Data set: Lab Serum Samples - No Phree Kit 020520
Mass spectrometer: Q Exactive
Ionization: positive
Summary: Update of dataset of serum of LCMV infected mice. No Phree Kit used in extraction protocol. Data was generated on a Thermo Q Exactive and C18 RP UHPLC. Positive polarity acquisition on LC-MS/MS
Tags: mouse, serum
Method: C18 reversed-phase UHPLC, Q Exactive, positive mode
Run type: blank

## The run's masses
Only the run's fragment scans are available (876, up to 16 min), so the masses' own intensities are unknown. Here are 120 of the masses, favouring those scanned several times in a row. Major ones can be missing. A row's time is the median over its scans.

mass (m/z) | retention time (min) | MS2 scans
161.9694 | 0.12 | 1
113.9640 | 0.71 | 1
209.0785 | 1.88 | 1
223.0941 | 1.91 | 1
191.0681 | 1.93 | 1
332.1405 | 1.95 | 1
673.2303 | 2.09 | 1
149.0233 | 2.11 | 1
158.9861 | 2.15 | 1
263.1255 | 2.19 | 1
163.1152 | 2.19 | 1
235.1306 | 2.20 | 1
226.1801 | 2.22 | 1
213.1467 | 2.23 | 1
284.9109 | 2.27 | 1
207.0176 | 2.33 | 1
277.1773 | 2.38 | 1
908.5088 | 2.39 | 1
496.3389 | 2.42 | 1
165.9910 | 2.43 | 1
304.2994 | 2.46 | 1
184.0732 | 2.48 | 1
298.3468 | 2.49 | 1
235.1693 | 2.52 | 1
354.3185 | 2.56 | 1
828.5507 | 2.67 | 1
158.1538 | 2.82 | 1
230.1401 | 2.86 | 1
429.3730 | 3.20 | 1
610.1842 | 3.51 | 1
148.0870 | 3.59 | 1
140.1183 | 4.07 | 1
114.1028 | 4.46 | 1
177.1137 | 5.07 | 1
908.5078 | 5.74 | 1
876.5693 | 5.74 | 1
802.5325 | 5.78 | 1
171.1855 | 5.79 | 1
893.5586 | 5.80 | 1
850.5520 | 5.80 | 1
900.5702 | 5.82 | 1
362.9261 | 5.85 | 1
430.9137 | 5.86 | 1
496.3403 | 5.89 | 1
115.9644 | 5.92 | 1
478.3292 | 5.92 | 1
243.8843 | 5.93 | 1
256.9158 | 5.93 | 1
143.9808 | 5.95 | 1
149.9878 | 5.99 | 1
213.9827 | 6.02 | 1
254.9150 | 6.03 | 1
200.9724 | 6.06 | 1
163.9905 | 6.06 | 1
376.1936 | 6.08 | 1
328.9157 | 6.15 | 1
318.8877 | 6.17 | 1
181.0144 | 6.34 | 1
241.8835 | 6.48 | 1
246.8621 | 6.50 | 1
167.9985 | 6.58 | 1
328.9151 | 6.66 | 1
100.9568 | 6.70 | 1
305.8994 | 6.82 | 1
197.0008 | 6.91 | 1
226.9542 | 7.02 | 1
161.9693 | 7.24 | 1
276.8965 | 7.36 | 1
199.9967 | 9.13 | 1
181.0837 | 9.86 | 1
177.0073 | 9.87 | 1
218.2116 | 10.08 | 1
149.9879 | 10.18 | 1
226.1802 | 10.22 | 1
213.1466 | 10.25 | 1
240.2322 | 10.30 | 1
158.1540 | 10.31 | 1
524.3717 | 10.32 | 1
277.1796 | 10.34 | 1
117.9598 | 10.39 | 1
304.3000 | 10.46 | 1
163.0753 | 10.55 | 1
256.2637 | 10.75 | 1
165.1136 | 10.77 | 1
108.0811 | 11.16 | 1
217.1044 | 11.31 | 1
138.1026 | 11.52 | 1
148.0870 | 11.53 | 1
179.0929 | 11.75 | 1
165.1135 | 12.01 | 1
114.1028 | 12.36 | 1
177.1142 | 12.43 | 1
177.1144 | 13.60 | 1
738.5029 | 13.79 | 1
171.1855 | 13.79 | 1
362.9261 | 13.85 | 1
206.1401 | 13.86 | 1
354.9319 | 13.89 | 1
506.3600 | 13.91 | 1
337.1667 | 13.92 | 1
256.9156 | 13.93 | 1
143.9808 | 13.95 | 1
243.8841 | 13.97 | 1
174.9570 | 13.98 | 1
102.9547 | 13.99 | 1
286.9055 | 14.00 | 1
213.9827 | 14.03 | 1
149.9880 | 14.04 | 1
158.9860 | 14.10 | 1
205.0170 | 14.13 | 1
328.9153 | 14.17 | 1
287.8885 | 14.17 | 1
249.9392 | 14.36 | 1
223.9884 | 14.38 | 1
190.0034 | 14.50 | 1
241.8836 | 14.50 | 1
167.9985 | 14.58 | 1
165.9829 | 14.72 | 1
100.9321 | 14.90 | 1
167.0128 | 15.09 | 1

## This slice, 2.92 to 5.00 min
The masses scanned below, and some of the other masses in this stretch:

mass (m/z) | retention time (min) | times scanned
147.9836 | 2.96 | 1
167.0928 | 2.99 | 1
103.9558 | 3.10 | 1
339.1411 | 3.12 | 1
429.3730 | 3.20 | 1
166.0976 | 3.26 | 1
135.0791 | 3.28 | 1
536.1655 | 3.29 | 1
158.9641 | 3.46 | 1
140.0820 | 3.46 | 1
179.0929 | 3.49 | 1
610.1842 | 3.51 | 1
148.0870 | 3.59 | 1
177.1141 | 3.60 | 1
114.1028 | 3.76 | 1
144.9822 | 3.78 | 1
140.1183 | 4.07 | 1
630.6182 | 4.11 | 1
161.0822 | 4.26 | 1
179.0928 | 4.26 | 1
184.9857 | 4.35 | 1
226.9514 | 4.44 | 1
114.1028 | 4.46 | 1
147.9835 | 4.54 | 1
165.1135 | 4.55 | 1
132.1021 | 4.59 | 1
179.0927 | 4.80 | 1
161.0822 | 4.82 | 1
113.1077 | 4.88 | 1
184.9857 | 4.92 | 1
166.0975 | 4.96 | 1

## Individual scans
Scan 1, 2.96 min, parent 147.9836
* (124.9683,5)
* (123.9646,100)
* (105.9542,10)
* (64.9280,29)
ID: Likely inorganic or metal-containing ion.

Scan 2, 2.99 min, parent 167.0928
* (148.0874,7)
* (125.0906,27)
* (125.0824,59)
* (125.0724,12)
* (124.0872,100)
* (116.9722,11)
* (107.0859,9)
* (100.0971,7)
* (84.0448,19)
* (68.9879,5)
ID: Ion C7H11N4O+, likely [M+H]+ of C7H10N4O; structure open. A better scan would help confirm this.
Assigned peaks: 84.0448 C4H6NO+ loss of C3H5N3 | 124.0872 C6H10N3+ loss of HNCO | 125.0724 C6H9N2O+ loss of CH2N2 | 125.0824 C5H9N4+ loss of C2H2O
Ranked candidates for C7H10N4O [M+H]+: CC(=O)Nc1nc(C)nc(C)n1 (in silico) 0.06 | CC(=O)Nc1nnc(C)c(C)n1 (in silico) 0.05 | N-[6-(methylamino)pyrimidin-4-yl]acetamide, CNc1cc(NC(C)=O)ncn1 0.04 | not listed 0.85

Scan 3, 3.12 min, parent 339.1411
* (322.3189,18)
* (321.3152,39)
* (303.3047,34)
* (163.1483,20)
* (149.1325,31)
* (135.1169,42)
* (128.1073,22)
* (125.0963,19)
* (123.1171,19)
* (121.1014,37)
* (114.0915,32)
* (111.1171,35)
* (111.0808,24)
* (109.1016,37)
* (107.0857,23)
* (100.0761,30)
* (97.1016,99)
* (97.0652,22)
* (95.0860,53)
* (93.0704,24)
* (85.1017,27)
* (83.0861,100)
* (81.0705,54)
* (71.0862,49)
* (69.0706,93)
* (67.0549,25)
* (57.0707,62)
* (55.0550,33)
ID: Formula: undetermined. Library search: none.

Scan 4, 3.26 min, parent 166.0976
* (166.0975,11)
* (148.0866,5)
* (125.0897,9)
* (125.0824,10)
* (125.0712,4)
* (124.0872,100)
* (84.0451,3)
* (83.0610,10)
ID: Ion C8H12N3O+, likely [M+H]+ of C8H11N3O; structure open.
Assigned peaks: 83.0610 C4H7N2+ loss of C4H5NO | 124.0872 C6H10N3+ loss of C2H2O | 125.0712 C6H9N2O+ loss of C2H3N | 148.0866 C8H10N3+ loss of H2O | 166.0975 C8H12N3O+ precursor
Ranked candidates for C8H11N3O [M+H]+: N-(2,5-dimethylpyrimidin-4-yl)acetamide, CC(=O)Nc1nc(C)ncc1C (in silico) 0.09 | CC(=O)Nc1cnc(C)nc1C (in silico) 0.04 | CC(=O)Nc1nc(C)cnc1C (in silico) 0.04 | not listed 0.83

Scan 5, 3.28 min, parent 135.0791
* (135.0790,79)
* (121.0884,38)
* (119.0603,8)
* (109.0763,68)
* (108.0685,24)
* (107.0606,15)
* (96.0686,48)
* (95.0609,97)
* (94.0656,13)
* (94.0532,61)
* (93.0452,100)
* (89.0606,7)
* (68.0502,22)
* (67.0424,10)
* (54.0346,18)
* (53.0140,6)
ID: Mass differences fit HCN to 108.0685. Formula: undetermined. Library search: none.

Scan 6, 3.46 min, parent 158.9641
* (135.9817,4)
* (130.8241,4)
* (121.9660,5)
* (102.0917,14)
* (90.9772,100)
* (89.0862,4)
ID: Likely salt cluster ion.

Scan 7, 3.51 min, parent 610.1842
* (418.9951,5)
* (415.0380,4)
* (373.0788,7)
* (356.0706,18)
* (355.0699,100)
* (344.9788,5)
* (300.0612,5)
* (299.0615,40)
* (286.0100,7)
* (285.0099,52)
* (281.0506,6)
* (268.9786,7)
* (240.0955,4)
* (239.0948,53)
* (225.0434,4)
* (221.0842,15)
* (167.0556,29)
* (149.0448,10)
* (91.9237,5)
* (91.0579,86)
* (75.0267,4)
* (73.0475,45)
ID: Likely siloxane background ion.

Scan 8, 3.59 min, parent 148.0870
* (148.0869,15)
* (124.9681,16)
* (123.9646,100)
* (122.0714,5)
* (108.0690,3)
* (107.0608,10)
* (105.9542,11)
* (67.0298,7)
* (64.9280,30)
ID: Best ion formula, uncertain: C8H10N3+. Much of the strong signal is not assigned to this ion.

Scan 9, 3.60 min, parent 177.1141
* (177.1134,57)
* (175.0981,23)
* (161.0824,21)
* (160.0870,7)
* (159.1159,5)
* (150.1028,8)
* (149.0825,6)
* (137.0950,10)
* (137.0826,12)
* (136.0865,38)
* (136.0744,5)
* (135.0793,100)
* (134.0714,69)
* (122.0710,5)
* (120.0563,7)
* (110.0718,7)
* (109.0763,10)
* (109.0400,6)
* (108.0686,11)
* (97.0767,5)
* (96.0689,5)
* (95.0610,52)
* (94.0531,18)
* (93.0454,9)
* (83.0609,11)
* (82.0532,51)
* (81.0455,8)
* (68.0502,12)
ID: Best ion formula, uncertain: C9H13N4+. A better scan would help confirm this.
Assigned peaks: 68.0502 C4H6N+ | 81.0455 C4H5N2+ loss of C5H8N2 | 83.0609 C4H7N2+ loss of C5H6N2 | 93.0454 C5H5N2+ loss of C4H8N2 | 94.0531 C5H6N2+• | 95.0610 C5H7N2+ loss of C4H6N2 | 97.0767 C5H9N2+ loss of C4H4N2 | 108.0686 C6H8N2+• | 109.0763 C6H9N2+ loss of C3H4N2 | 110.0718 C5H8N3+ loss of C4H5N | 120.0563 C6H6N3+ loss of C3H7N | 122.0710 C6H8N3+ loss of C3H5N | 134.0714 C7H8N3+ loss of C2H5N | 135.0793 C7H9N3+• | 136.0865 C7H10N3+ loss of C2H3N | 149.0825 C7H9N4+ loss of C2H4 | 150.1028 C8H12N3+ loss of HCN | 160.0870 C9H10N3+ loss of NH3 | 161.0824 C8H9N4+ loss of CH4 | 177.1134 C9H13N4+ precursor

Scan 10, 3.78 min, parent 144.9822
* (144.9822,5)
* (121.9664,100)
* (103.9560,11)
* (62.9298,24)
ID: Likely inorganic or metal-containing ion.

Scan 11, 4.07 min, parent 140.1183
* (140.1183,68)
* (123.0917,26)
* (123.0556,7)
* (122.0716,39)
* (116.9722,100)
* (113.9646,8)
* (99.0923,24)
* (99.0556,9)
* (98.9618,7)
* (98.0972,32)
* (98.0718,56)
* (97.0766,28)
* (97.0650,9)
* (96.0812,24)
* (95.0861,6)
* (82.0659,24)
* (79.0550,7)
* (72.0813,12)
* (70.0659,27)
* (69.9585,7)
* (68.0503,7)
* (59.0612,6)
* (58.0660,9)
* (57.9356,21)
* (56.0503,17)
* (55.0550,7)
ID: Ion formula C7H14N3+; adduct and structure open.
Assigned peaks: 55.0550 C4H7+ loss of C3H7N3 | 56.0503 C3H6N+ loss of C4H8N2 | 58.0660 C3H8N+ loss of C4H6N2 | 59.0612 C2H7N2+ loss of C5H7N | 68.0503 C4H6N+ loss of C3H8N2 | 70.0659 C4H8N+ loss of C3H6N2 | 72.0813 C4H10N+ loss of C3H4N2 | 79.0550 C6H7+ loss of CH7N3 | 82.0659 C5H8N+ loss of C2H6N2 | 96.0812 C6H10N+ loss of CH4N2 | 97.0766 C5H9N2+ loss of C2H5N | 98.0718 C4H8N3+ loss of C3H6 | 98.0972 C6H12N+ loss of CH2N2 | 99.0923 C5H11N2+ loss of C2H3N | 123.0917 C7H11N2+ loss of NH3 | 140.1183 C7H14N3+ precursor

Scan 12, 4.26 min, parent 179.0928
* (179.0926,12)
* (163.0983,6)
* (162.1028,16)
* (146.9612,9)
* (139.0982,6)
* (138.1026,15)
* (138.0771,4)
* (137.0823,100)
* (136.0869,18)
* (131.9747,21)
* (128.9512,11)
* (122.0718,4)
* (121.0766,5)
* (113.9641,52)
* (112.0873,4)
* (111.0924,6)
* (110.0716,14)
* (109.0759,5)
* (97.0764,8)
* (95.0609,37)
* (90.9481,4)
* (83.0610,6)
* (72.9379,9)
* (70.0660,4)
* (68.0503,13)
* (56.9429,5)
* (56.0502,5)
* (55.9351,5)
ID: Best ion formula, uncertain: C8H11N4O+.
Assigned peaks: 56.0502 C3H6N+ | 68.0503 C4H6N+ | 83.0610 C4H7N2+ loss of C4H4N2O | 95.0609 C5H7N2+ loss of C3H4N2O | 97.0764 C5H9N2+ loss of C3H2N2O | 109.0759 C6H9N2+ loss of C2H2N2O | 110.0716 C5H8N3+ loss of C3H3NO | 111.0924 C6H11N2+ loss of C2N2O | 112.0873 C5H10N3+ loss of C3HNO | 121.0766 C7H9N2+ loss of CH2N2O | 122.0718 C6H8N3+ loss of C2H3NO | 136.0869 C7H10N3+ loss of HNCO | 137.0823 C6H9N4+ loss of C2H2O | 179.0926 C8H11N4O+ precursor

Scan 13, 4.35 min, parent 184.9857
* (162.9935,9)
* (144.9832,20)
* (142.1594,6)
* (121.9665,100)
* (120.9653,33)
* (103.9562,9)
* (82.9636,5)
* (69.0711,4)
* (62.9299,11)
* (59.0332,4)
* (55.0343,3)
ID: Likely inorganic or metal-containing ion.

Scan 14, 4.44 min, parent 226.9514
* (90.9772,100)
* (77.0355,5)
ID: Likely salt cluster ion. A better scan would help confirm this.

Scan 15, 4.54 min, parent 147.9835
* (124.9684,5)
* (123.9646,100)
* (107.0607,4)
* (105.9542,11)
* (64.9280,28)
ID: Likely inorganic or metal-containing ion.

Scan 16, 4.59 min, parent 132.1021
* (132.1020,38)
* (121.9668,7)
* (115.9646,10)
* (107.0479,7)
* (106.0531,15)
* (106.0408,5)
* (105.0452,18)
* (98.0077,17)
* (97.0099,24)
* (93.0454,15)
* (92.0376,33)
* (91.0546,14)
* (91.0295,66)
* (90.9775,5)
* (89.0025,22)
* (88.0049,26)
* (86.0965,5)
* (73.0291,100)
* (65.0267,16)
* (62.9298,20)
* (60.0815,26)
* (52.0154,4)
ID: Ion formula C6H14NO2+; adduct and structure open. Much of the strong signal is not assigned to this ion.

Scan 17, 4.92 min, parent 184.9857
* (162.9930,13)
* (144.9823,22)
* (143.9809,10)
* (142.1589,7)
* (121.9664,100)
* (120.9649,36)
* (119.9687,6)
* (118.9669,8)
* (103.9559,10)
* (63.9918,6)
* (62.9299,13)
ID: Likely inorganic or metal-containing ion.

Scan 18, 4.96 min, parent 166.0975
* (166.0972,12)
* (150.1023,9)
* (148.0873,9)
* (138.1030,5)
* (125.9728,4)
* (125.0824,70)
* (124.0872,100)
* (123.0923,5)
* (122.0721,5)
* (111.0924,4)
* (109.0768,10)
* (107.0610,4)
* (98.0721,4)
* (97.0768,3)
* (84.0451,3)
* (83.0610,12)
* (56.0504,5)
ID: Ion C8H12N3O+, likely [M+H]+ of C8H11N3O; structure open.
Assigned peaks: 56.0504 C3H6N+ | 83.0610 C4H7N2+ loss of C4H5NO | 98.0721 C4H8N3+ loss of C4H4O | 109.0768 C6H9N2+ loss of C2H3NO | 111.0924 C6H11N2+ loss of C2HNO | 122.0721 C6H8N3+ loss of C2H4O | 123.0923 C7H11N2+ loss of HNCO | 124.0872 C6H10N3+ loss of C2H2O | 138.1030 C7H12N3+ loss of CO | 148.0873 C8H10N3+ loss of H2O | 166.0972 C8H12N3O+ precursor
Ranked candidates for C8H11N3O [M+H]+: N-(2,5-dimethylpyrimidin-4-yl)acetamide, CC(=O)Nc1nc(C)ncc1C (in silico) 0.09 | CC(=O)Nc1cnc(C)nc1C (in silico) 0.04 | CC(=O)Nc1nc(C)cnc1C (in silico) 0.04 | not listed 0.83

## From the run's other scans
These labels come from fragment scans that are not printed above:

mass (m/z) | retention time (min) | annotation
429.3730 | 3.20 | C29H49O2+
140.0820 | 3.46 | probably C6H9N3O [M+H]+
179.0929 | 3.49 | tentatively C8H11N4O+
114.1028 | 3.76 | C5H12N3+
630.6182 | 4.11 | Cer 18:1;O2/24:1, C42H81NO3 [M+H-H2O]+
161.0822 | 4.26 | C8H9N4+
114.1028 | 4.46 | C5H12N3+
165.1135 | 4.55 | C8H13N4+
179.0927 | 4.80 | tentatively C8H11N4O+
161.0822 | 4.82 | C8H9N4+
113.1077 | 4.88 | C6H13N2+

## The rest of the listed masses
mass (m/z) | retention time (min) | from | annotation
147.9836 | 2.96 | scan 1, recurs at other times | probably an inorganic or metal-containing ion (perhaps background, or a peak's tail)
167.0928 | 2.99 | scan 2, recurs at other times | probably C7H10N4O [M+H]+ (perhaps background, or a peak's tail)
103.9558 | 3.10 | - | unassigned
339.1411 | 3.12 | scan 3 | unassigned
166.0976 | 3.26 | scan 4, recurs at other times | probably C8H11N3O [M+H]+ (perhaps background, or a peak's tail)
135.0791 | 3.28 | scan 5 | unassigned
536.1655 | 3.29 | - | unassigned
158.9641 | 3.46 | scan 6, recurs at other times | probably a salt cluster ion (perhaps background, or a peak's tail)
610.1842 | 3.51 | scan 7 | probably a siloxane background ion
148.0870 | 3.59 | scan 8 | tentatively C8H10N3+ (the spectrum may be mixed)
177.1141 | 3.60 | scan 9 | tentatively C9H13N4+
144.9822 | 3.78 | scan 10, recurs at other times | probably an inorganic or metal-containing ion (perhaps background, or a peak's tail)
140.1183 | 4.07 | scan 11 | C7H14N3+
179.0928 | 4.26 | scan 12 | tentatively C8H11N4O+
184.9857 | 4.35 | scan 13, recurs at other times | probably an inorganic or metal-containing ion (perhaps background, or a peak's tail)
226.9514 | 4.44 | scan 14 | probably a salt cluster ion
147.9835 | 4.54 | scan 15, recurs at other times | probably an inorganic or metal-containing ion (perhaps background, or a peak's tail)
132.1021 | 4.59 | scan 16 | probably C6H14NO2+ (the spectrum may be mixed)
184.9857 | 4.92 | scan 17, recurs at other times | probably an inorganic or metal-containing ion (perhaps background, or a peak's tail)
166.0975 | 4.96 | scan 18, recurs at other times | probably C8H11N3O [M+H]+ (perhaps background, or a peak's tail)